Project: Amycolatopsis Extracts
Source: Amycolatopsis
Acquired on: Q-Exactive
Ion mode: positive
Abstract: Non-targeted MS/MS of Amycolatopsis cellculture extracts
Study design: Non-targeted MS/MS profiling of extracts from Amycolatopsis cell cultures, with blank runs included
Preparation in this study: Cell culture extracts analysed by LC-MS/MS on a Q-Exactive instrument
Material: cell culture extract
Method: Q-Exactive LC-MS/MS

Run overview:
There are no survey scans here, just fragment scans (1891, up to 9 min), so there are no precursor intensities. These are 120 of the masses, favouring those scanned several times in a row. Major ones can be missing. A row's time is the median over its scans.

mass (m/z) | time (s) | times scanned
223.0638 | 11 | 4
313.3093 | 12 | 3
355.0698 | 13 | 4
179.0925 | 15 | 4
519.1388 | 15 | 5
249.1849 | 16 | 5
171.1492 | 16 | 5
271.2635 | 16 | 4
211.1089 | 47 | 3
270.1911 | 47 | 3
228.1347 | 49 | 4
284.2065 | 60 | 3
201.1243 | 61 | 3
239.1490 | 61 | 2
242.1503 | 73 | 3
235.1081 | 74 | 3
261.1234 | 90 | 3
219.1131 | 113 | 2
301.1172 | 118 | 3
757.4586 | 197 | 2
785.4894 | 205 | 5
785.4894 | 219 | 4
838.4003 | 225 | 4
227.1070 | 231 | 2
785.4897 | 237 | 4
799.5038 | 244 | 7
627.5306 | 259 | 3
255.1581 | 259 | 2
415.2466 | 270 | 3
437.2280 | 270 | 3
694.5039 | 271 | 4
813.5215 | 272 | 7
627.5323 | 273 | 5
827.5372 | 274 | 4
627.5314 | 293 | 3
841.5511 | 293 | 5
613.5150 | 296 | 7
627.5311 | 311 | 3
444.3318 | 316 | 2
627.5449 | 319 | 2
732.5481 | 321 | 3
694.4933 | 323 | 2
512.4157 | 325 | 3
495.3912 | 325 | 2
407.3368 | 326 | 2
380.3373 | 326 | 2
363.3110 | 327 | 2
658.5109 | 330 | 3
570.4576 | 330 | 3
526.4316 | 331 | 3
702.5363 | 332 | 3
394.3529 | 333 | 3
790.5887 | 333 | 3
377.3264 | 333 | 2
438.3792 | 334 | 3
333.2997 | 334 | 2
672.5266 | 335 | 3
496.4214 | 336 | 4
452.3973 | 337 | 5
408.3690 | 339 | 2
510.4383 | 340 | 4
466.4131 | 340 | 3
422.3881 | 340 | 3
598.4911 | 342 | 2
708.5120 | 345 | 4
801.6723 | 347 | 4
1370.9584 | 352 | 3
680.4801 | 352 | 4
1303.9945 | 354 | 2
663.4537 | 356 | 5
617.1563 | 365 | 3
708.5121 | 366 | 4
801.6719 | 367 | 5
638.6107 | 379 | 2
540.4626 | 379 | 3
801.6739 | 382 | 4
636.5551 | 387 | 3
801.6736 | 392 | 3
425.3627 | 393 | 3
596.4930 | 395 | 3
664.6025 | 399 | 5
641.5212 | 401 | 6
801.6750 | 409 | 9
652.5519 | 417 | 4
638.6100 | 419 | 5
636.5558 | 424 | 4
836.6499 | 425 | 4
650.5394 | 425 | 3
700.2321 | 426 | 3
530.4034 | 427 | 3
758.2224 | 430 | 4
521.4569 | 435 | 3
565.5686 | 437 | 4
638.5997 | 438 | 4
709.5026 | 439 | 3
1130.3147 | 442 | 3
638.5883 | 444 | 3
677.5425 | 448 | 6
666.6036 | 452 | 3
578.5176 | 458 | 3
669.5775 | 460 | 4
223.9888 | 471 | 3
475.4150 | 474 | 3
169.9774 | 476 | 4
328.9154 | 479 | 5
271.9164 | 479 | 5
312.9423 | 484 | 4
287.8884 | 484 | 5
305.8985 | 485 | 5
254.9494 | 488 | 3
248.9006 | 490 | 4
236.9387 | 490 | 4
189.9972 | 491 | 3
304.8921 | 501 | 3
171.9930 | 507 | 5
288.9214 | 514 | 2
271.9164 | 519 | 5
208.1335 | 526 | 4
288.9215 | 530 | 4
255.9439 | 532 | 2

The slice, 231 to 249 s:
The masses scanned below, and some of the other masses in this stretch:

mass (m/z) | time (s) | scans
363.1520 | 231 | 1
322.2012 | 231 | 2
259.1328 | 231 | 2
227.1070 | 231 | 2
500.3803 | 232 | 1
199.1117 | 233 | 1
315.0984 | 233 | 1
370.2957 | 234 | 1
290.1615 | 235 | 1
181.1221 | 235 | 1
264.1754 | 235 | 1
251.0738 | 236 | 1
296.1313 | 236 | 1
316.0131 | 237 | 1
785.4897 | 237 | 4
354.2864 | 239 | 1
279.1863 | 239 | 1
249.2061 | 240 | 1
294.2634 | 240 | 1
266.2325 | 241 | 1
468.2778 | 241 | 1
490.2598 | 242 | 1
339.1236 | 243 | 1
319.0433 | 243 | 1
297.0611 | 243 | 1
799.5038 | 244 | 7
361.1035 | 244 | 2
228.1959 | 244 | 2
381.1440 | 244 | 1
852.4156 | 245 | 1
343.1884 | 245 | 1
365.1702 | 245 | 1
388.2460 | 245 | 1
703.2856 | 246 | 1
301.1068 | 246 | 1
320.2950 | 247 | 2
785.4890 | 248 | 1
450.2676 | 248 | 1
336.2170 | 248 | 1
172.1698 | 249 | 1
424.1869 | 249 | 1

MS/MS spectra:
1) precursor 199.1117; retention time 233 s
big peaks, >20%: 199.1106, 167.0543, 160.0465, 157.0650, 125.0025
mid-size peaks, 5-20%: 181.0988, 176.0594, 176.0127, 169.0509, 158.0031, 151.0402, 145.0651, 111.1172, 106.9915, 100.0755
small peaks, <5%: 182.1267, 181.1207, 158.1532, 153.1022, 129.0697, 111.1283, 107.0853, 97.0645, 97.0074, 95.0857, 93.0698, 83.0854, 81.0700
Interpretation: Likely formula C14H14O ([M+H]+, ion C14H15O+).

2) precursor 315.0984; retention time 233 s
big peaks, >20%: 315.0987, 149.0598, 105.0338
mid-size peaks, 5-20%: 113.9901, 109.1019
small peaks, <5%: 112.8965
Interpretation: By mass alone: 109.1019 C8H13+. Candidate ion formulas, none certain: C16H15N2O5+, score 0.33; C14H20O6P+, score 0.13. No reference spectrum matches.

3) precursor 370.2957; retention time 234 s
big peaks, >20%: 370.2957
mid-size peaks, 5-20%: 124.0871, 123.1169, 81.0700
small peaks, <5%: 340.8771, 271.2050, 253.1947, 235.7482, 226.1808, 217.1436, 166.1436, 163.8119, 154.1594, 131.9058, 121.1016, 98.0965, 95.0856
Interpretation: The ion is C21H40NO4+.
Peak assignments:
  81.0700 = C6H9+
  95.0856 = C7H11+
  98.0965 = C6H12N+
  121.1016 = C9H13+
  123.1169 = C9H15+
  154.1594 = C10H20N+
  217.1436 = C11H21O4+
  226.1808 = C13H24NO2+
  253.1947 = C19H25+
  271.2050 = C19H27O+
  370.2957 = precursor

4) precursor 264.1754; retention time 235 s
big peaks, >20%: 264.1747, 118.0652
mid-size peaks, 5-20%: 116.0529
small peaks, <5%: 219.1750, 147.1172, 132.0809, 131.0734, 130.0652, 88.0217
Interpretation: The ion is C19H22N+.
Structure candidates for C19H21N [M+H]+, most likely first:
  3-(5-phenylpentyl)-1H-indole, c1ccc(CCCCCc2c[nH]c3ccccc23)cc1, p=18%
  not listed, p=82%
Peak assignments:
  118.0652 = C8H8N+
  130.0652 = C9H8N+
  147.1172 = C11H15+
  264.1747 = precursor

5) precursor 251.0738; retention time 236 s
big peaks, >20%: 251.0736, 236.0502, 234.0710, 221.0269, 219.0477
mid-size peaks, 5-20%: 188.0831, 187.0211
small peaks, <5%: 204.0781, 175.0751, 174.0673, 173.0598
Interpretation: The ion is C13H15O3S+.
Peak assignments:
  173.0598 = C11H9O2+ (loss of C2H6OS)
  187.0211 = C11H7OS+
  219.0477 = C12H11O2S+ (loss of CH4O)
  221.0269 = C11H9O3S+ (loss of C2H6)
  234.0710 = C13H14O2S+•
  236.0502 = C12H12O3S+•
  251.0736 = precursor

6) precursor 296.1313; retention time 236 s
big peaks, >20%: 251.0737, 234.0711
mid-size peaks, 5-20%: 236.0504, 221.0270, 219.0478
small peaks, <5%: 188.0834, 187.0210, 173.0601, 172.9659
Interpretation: Neutral losses: C2H7N to 251.0737. Candidate ion formulas, none certain: C15H22NO3S+, score 0.80. Top candidate: [M+H]+ of C15H21NO3S. Assuming C15H22NO3S+: fragments: 251.0737 C13H15O3S+, 219.0478 C12H11O2S+. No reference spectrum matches.

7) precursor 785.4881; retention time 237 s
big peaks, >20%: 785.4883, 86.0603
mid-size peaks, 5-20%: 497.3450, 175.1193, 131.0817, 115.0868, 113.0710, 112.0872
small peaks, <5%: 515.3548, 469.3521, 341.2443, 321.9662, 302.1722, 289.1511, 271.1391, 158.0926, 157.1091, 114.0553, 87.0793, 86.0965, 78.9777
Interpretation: Tentative composition C35H65N10O10+.
Peak assignments:
  86.0603 = C4H8NO+
  86.0965 = C5H12N+
  112.0872 = C5H10N3+
  113.0710 = C5H9N2O+
  114.0553 = C5H8NO2+
  115.0868 = C5H11N2O+
  131.0817 = C5H11N2O2+
  157.1091 = C6H13N4O+
  158.0926 = C6H12N3O2+
  175.1193 = C6H15N4O2+
  785.4883 = precursor

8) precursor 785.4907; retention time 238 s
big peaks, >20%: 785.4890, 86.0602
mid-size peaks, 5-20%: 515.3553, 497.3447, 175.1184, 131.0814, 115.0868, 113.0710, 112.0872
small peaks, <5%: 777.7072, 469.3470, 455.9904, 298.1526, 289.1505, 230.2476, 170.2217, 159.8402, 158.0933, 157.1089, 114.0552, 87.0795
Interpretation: Tentative composition C35H65N10O10+.
Peak assignments:
  86.0602 = C4H8NO+
  112.0872 = C5H10N3+
  113.0710 = C5H9N2O+
  114.0552 = C5H8NO2+
  115.0868 = C5H11N2O+
  131.0814 = C5H11N2O2+
  157.1089 = C6H13N4O+
  158.0933 = C6H12N3O2+
  175.1184 = C6H15N4O2+
  230.2476 = C14H32NO+
  289.1505 = C11H21N4O5+
  785.4890 = precursor

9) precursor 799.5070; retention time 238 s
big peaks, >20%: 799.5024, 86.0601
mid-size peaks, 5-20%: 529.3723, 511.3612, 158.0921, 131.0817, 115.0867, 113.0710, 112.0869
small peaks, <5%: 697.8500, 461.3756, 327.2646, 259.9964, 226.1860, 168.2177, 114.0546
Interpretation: Likely formula C36H66N10O10 ([M+H]+, ion C36H67N10O10+).
Structure candidates for C36H66N10O10 [M+H]+, most likely first:
  CCCCCCCCCCCCC(=O)NC(CCCN(O)C=O)C(=O)NC(CCCNC(=N)N)C(=O)N(O)CCCC1NC(=O)C(CCCN(O)C=O)NC1=O (in silico), p=7%
  CC(C)CCCCCCCCCC(=O)NC(CCCN(O)C=O)C(=O)NC(CCCNC(=N)N)C(=O)N(O)CCCC1NC(=O)C(CCCN(O)C=O)NC1=O (in silico), p=5%
  CCC(C)CCCCCCCCC(=O)NC(CCCN(O)C=O)C(=O)NC(CCCNC(=N)N)C(=O)N(O)CCCC1NC(=O)C(CCCN(O)C=O)NC1=O (in silico), p=3%
  not listed, p=85%
Peak assignments:
  86.0601 = C4H8NO+
  112.0869 = C5H10N3+
  113.0710 = C5H9N2O+
  114.0546 = C5H8NO2+
  115.0867 = C5H11N2O+
  131.0817 = C5H11N2O2+
  158.0921 = C6H12N3O2+
  327.2646 = C18H35N2O3+
  799.5024 = precursor

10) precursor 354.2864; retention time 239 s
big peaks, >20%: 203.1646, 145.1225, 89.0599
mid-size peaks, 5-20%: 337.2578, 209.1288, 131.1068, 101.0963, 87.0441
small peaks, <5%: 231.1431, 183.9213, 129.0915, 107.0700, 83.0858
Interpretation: By mass alone: 145.1225 C8H17O2+, 131.1068 C7H15O2+, 101.0963 C6H13O+, 89.0599 C4H9O2+, 87.0441 C4H7O2+. Formula: undetermined. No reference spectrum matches.

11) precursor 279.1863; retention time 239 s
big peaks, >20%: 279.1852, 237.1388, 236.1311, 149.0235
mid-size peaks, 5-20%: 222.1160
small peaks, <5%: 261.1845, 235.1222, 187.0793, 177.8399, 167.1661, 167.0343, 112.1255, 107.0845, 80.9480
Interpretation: The ion is C19H23N2+.
Peak assignments:
  236.1311 = C16H16N2+•
  237.1388 = C16H17N2+ (loss of C3H6)
  279.1852 = precursor

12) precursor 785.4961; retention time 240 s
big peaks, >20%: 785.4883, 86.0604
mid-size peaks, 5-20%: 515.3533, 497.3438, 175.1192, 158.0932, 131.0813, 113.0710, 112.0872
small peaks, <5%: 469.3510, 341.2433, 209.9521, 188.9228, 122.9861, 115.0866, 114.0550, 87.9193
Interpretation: By mass alone: 131.0813 C5H11N2O2+, 115.0866 C5H11N2O+, 114.0550 C5H8NO2+, 113.0710 C5H9N2O+, 86.0604 C4H8NO+. Formula: undetermined. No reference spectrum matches.

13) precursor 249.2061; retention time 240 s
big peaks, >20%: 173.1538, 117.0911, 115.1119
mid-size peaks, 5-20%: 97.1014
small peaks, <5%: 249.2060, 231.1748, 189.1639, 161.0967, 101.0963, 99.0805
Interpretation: Likely formula C13H28O4 ([M+H]+, ion C13H29O4+). Likely class: Organooxygen compounds.
Peak assignments:
  97.1014 = C7H13+
  115.1119 = C7H15O+
  117.0911 = C6H13O2+
  173.1538 = C10H21O2+ (loss of C3H8O2)
  249.2060 = precursor

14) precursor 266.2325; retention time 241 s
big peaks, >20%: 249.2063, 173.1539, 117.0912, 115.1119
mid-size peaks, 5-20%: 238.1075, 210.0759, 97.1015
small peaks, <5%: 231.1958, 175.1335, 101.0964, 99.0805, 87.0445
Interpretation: Appears at about the same time as scan 13, and the two masses fit one molecule, C13H28O4, as [M+H]+ there and [M+NH4]+ here. Likely Tri(propylene glycol) butyl ether, CCCCOCC(C)OCC(C)OCC(C)O (C13H28O4, [M+NH4]+). Likely class: Organooxygen compounds.
Structure candidates for C13H28O4 [M+NH4]+, most likely first:
  Tri(propylene glycol) butyl ether, CCCCOCC(C)OCC(C)OCC(C)O, p=71%
  3-[3-(3-butoxypropoxy)propoxy]propan-1-ol, CCCCOCCCOCCCOCCCO, p=8%
  not listed, p=21%
Peak assignments:
  97.1015 = C7H13+
  101.0964 = C6H13O+
  115.1119 = C7H15O+
  117.0912 = C6H13O2+
  173.1539 = C10H21O2+
  249.2063 = C13H29O4+ (loss of NH3)

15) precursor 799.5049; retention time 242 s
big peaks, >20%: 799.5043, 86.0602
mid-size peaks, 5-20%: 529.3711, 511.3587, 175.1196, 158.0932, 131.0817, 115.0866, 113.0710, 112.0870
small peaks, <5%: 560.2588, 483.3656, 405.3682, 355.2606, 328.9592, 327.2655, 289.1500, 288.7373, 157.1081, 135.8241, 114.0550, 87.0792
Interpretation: Likely formula C36H66N10O10 ([M+H]+, ion C36H67N10O10+). Likely class: Carboxylic acids and derivatives.
Structure candidates for C36H66N10O10 [M+H]+, most likely first:
  CCCCCCCCCCCCC(=O)NC(CCCN(O)C=O)C(=O)NC(CCCNC(=N)N)C(=O)N(O)CCCC1NC(=O)C(CCCN(O)C=O)NC1=O (in silico), p=7%
  CC(C)CCCCCCCCCC(=O)NC(CCCN(O)C=O)C(=O)NC(CCCNC(=N)N)C(=O)N(O)CCCC1NC(=O)C(CCCN(O)C=O)NC1=O (in silico), p=5%
  CCC(C)CCCCCCCCC(=O)NC(CCCN(O)C=O)C(=O)NC(CCCNC(=N)N)C(=O)N(O)CCCC1NC(=O)C(CCCN(O)C=O)NC1=O (in silico), p=3%
  not listed, p=85%
Peak assignments:
  86.0602 = C4H8NO+
  112.0870 = C5H10N3+
  113.0710 = C5H9N2O+
  114.0550 = C5H8NO2+
  115.0866 = C5H11N2O+
  131.0817 = C5H11N2O2+
  157.1081 = C6H13N4O+
  158.0932 = C6H12N3O2+
  175.1196 = C6H15N4O2+
  289.1500 = C11H21N4O5+
  327.2655 = C18H35N2O3+
  799.5043 = precursor

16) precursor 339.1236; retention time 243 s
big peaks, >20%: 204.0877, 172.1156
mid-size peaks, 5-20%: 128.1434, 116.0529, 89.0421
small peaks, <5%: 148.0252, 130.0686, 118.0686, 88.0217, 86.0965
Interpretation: By mass alone: 128.1434 C8H18N+. Formula: undetermined. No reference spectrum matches.

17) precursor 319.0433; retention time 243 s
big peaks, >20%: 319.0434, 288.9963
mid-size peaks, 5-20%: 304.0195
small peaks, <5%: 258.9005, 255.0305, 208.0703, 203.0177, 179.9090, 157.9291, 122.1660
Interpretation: Tentative composition C13H12NaO8+.
Structure candidates for C13H12O8 [M+Na]+, most likely first:
  4,5,8-trihydroxy-3,6,7-trimethoxynaphthalene-1,2-dione, COC1=C(O)c2c(O)c(OC)c(OC)c(O)c2C(=O)C1=O, p=20%
  not listed, p=80%
Peak assignments:
  288.9963 = C11H6NaO8+ (loss of C2H6)
  304.0195 = C12H9NaO8+•
  319.0434 = precursor

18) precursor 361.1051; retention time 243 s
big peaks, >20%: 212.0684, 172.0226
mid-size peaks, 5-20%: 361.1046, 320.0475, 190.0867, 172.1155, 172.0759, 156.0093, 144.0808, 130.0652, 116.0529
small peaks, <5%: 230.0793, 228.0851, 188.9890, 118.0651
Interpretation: By mass alone: 144.0808 C10H10N+, 130.0652 C9H8N+. Candidate ion formulas, none certain: C12H22N2NaO7S+, score 0.09. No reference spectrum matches.

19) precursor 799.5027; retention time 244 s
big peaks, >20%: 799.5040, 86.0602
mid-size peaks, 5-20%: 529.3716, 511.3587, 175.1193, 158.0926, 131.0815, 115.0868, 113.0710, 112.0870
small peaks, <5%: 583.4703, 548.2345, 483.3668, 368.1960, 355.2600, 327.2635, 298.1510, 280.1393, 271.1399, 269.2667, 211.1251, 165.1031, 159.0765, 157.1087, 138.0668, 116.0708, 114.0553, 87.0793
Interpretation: Likely formula C36H66N10O10 ([M+H]+, ion C36H67N10O10+).
Structure candidates for C36H66N10O10 [M+H]+, most likely first:
  CCCCCCCCCCCCC(=O)NC(CCCN(O)C=O)C(=O)NC(CCCNC(=N)N)C(=O)N(O)CCCC1NC(=O)C(CCCN(O)C=O)NC1=O (in silico), p=7%
  CC(C)CCCCCCCCCC(=O)NC(CCCN(O)C=O)C(=O)NC(CCCNC(=N)N)C(=O)N(O)CCCC1NC(=O)C(CCCN(O)C=O)NC1=O (in silico), p=5%
  CCC(C)CCCCCCCCC(=O)NC(CCCN(O)C=O)C(=O)NC(CCCNC(=N)N)C(=O)N(O)CCCC1NC(=O)C(CCCN(O)C=O)NC1=O (in silico), p=3%
  not listed, p=85%
Peak assignments:
  86.0602 = C4H8NO+
  112.0870 = C5H10N3+
  113.0710 = C5H9N2O+
  114.0553 = C5H8NO2+
  115.0868 = C5H11N2O+
  116.0708 = C5H10NO2+
  131.0815 = C5H11N2O2+
  157.1087 = C6H13N4O+
  158.0926 = C6H12N3O2+
  165.1031 = C9H13N2O+
  175.1193 = C6H15N4O2+
  799.5040 = precursor

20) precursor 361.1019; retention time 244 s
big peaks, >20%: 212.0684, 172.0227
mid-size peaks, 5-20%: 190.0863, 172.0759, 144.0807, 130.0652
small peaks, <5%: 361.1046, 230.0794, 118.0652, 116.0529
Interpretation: By mass alone: 144.0807 C10H10N+, 130.0652 C9H8N+. Candidate ion formulas, none certain: C15H18N2NaO7+, score 0.10. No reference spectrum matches.

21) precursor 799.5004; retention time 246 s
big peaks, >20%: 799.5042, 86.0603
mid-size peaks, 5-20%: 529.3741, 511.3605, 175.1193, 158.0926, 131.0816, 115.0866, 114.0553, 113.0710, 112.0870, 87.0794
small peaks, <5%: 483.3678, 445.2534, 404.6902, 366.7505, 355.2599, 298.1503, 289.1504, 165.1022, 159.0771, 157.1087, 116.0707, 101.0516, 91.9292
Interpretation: Likely formula C36H66N10O10 ([M+H]+, ion C36H67N10O10+). Likely class: Carboxylic acids and derivatives.
Structure candidates for C36H66N10O10 [M+H]+, most likely first:
  CCCCCCCCCCCCC(=O)NC(CCCN(O)C=O)C(=O)NC(CCCNC(=N)N)C(=O)N(O)CCCC1NC(=O)C(CCCN(O)C=O)NC1=O (in silico), p=7%
  CC(C)CCCCCCCCCC(=O)NC(CCCN(O)C=O)C(=O)NC(CCCNC(=N)N)C(=O)N(O)CCCC1NC(=O)C(CCCN(O)C=O)NC1=O (in silico), p=5%
  CCC(C)CCCCCCCCC(=O)NC(CCCN(O)C=O)C(=O)NC(CCCNC(=N)N)C(=O)N(O)CCCC1NC(=O)C(CCCN(O)C=O)NC1=O (in silico), p=3%
  not listed, p=85%
Peak assignments:
  86.0603 = C4H8NO+
  112.0870 = C5H10N3+
  113.0710 = C5H9N2O+
  114.0553 = C5H8NO2+
  115.0866 = C5H11N2O+
  116.0707 = C5H10NO2+
  131.0816 = C5H11N2O2+
  157.1087 = C6H13N4O+
  158.0926 = C6H12N3O2+
  165.1022 = C9H13N2O+
  175.1193 = C6H15N4O2+
  799.5042 = precursor

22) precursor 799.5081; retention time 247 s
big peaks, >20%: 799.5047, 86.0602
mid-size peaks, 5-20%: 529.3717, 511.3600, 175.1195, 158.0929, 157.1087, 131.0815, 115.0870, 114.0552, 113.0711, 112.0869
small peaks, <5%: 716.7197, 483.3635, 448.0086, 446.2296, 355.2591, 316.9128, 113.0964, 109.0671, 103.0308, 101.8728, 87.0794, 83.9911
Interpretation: Likely formula C36H66N10O10 ([M+H]+, ion C36H67N10O10+).
Structure candidates for C36H66N10O10 [M+H]+, most likely first:
  CCCCCCCCCCCCC(=O)NC(CCCN(O)C=O)C(=O)NC(CCCNC(=N)N)C(=O)N(O)CCCC1NC(=O)C(CCCN(O)C=O)NC1=O (in silico), p=7%
  CC(C)CCCCCCCCCC(=O)NC(CCCN(O)C=O)C(=O)NC(CCCNC(=N)N)C(=O)N(O)CCCC1NC(=O)C(CCCN(O)C=O)NC1=O (in silico), p=5%
  CCC(C)CCCCCCCCC(=O)NC(CCCN(O)C=O)C(=O)NC(CCCNC(=N)N)C(=O)N(O)CCCC1NC(=O)C(CCCN(O)C=O)NC1=O (in silico), p=3%
  not listed, p=85%
Peak assignments:
  86.0602 = C4H8NO+
  112.0869 = C5H10N3+
  113.0711 = C5H9N2O+
  113.0964 = C7H13O+
  114.0552 = C5H8NO2+
  115.0870 = C5H11N2O+
  131.0815 = C5H11N2O2+
  157.1087 = C6H13N4O+
  158.0929 = C6H12N3O2+
  175.1195 = C6H15N4O2+
  446.2296 = C23H32N3O6+
  799.5047 = precursor

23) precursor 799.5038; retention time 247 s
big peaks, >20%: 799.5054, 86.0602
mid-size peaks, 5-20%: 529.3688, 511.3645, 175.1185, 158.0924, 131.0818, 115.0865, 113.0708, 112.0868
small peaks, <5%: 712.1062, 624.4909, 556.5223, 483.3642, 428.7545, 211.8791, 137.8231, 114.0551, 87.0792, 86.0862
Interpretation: Likely formula C36H66N10O10 ([M+H]+, ion C36H67N10O10+). Likely class: Carboxylic acids and derivatives.
Structure candidates for C36H66N10O10 [M+H]+, most likely first:
  CCCCCCCCCCCCC(=O)NC(CCCN(O)C=O)C(=O)NC(CCCNC(=N)N)C(=O)N(O)CCCC1NC(=O)C(CCCN(O)C=O)NC1=O (in silico), p=7%
  CC(C)CCCCCCCCCC(=O)NC(CCCN(O)C=O)C(=O)NC(CCCNC(=N)N)C(=O)N(O)CCCC1NC(=O)C(CCCN(O)C=O)NC1=O (in silico), p=5%
  CCC(C)CCCCCCCCC(=O)NC(CCCN(O)C=O)C(=O)NC(CCCNC(=N)N)C(=O)N(O)CCCC1NC(=O)C(CCCN(O)C=O)NC1=O (in silico), p=3%
  not listed, p=85%
Peak assignments:
  86.0602 = C4H8NO+
  112.0868 = C5H10N3+
  113.0708 = C5H9N2O+
  114.0551 = C5H8NO2+
  115.0865 = C5H11N2O+
  131.0818 = C5H11N2O2+
  158.0924 = C6H12N3O2+
  175.1185 = C6H15N4O2+
  799.5054 = precursor

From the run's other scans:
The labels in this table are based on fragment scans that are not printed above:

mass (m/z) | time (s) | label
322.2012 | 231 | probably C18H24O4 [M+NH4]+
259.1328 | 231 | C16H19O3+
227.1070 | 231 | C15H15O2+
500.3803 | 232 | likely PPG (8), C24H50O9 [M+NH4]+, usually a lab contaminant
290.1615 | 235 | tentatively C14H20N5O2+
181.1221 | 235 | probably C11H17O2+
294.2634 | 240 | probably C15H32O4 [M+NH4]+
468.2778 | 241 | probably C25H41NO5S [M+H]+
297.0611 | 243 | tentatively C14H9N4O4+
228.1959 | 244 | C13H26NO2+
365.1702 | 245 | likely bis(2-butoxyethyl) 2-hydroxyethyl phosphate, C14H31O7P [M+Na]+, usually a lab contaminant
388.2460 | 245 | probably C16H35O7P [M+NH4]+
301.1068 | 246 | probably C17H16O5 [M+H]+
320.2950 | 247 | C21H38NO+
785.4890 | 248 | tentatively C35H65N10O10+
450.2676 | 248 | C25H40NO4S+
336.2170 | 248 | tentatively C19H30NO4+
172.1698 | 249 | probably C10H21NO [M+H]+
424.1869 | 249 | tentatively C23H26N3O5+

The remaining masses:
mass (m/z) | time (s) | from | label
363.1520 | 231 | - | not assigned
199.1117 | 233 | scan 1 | probably C14H14O [M+H]+
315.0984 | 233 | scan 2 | not assigned
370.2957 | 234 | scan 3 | C21H40NO4+
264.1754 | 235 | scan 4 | C19H22N+
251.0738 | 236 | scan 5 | C13H15O3S+
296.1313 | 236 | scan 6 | not assigned
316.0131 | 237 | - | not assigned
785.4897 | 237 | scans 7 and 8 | tentatively C35H65N10O10+
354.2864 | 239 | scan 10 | not assigned
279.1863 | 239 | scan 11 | C19H23N2+
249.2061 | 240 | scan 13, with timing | probably [M+H]+ of the molecule that gives 266.2325 (likely Tri(propylene glycol) butyl ether), usually a lab contaminant
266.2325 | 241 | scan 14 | likely Tri(propylene glycol) butyl ether, C13H28O4 [M+NH4]+, usually a lab contaminant
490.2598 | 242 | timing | probably [M+Na]+ of the molecule that gives 468.2778 (C25H41NO5S)
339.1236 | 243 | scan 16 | not assigned
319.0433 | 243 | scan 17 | tentatively C13H12NaO8+
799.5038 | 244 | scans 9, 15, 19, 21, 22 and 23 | probably C36H66N10O10 [M+H]+
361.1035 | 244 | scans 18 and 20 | not assigned
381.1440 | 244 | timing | probably [M+K]+ of the molecule that gives 365.1702 (likely bis(2-butoxyethyl) 2-hydroxyethyl phosphate), usually a lab contaminant
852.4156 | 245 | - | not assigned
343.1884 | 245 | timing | probably [M+H]+ of the molecule that gives 365.1702 (likely bis(2-butoxyethyl) 2-hydroxyethyl phosphate), usually a lab contaminant
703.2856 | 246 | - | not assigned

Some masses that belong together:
- At 241 s, 2 masses probably come from one molecule, likely Tri(propylene glycol) butyl ether (C13H28O4), usually a lab contaminant: 266.2325 [M+NH4]+ and 249.2061 [M+H]+.
- At 241 s, 2 masses probably come from one molecule, C25H41NO5S: 468.2778 [M+H]+ and 490.2598 [M+Na]+.
- At 245 s, 3 masses probably come from one molecule, likely bis(2-butoxyethyl) 2-hydroxyethyl phosphate (C14H31O7P), usually a lab contaminant: 365.1702 [M+Na]+, 343.1884 [M+H]+ and 381.1440 [M+K]+.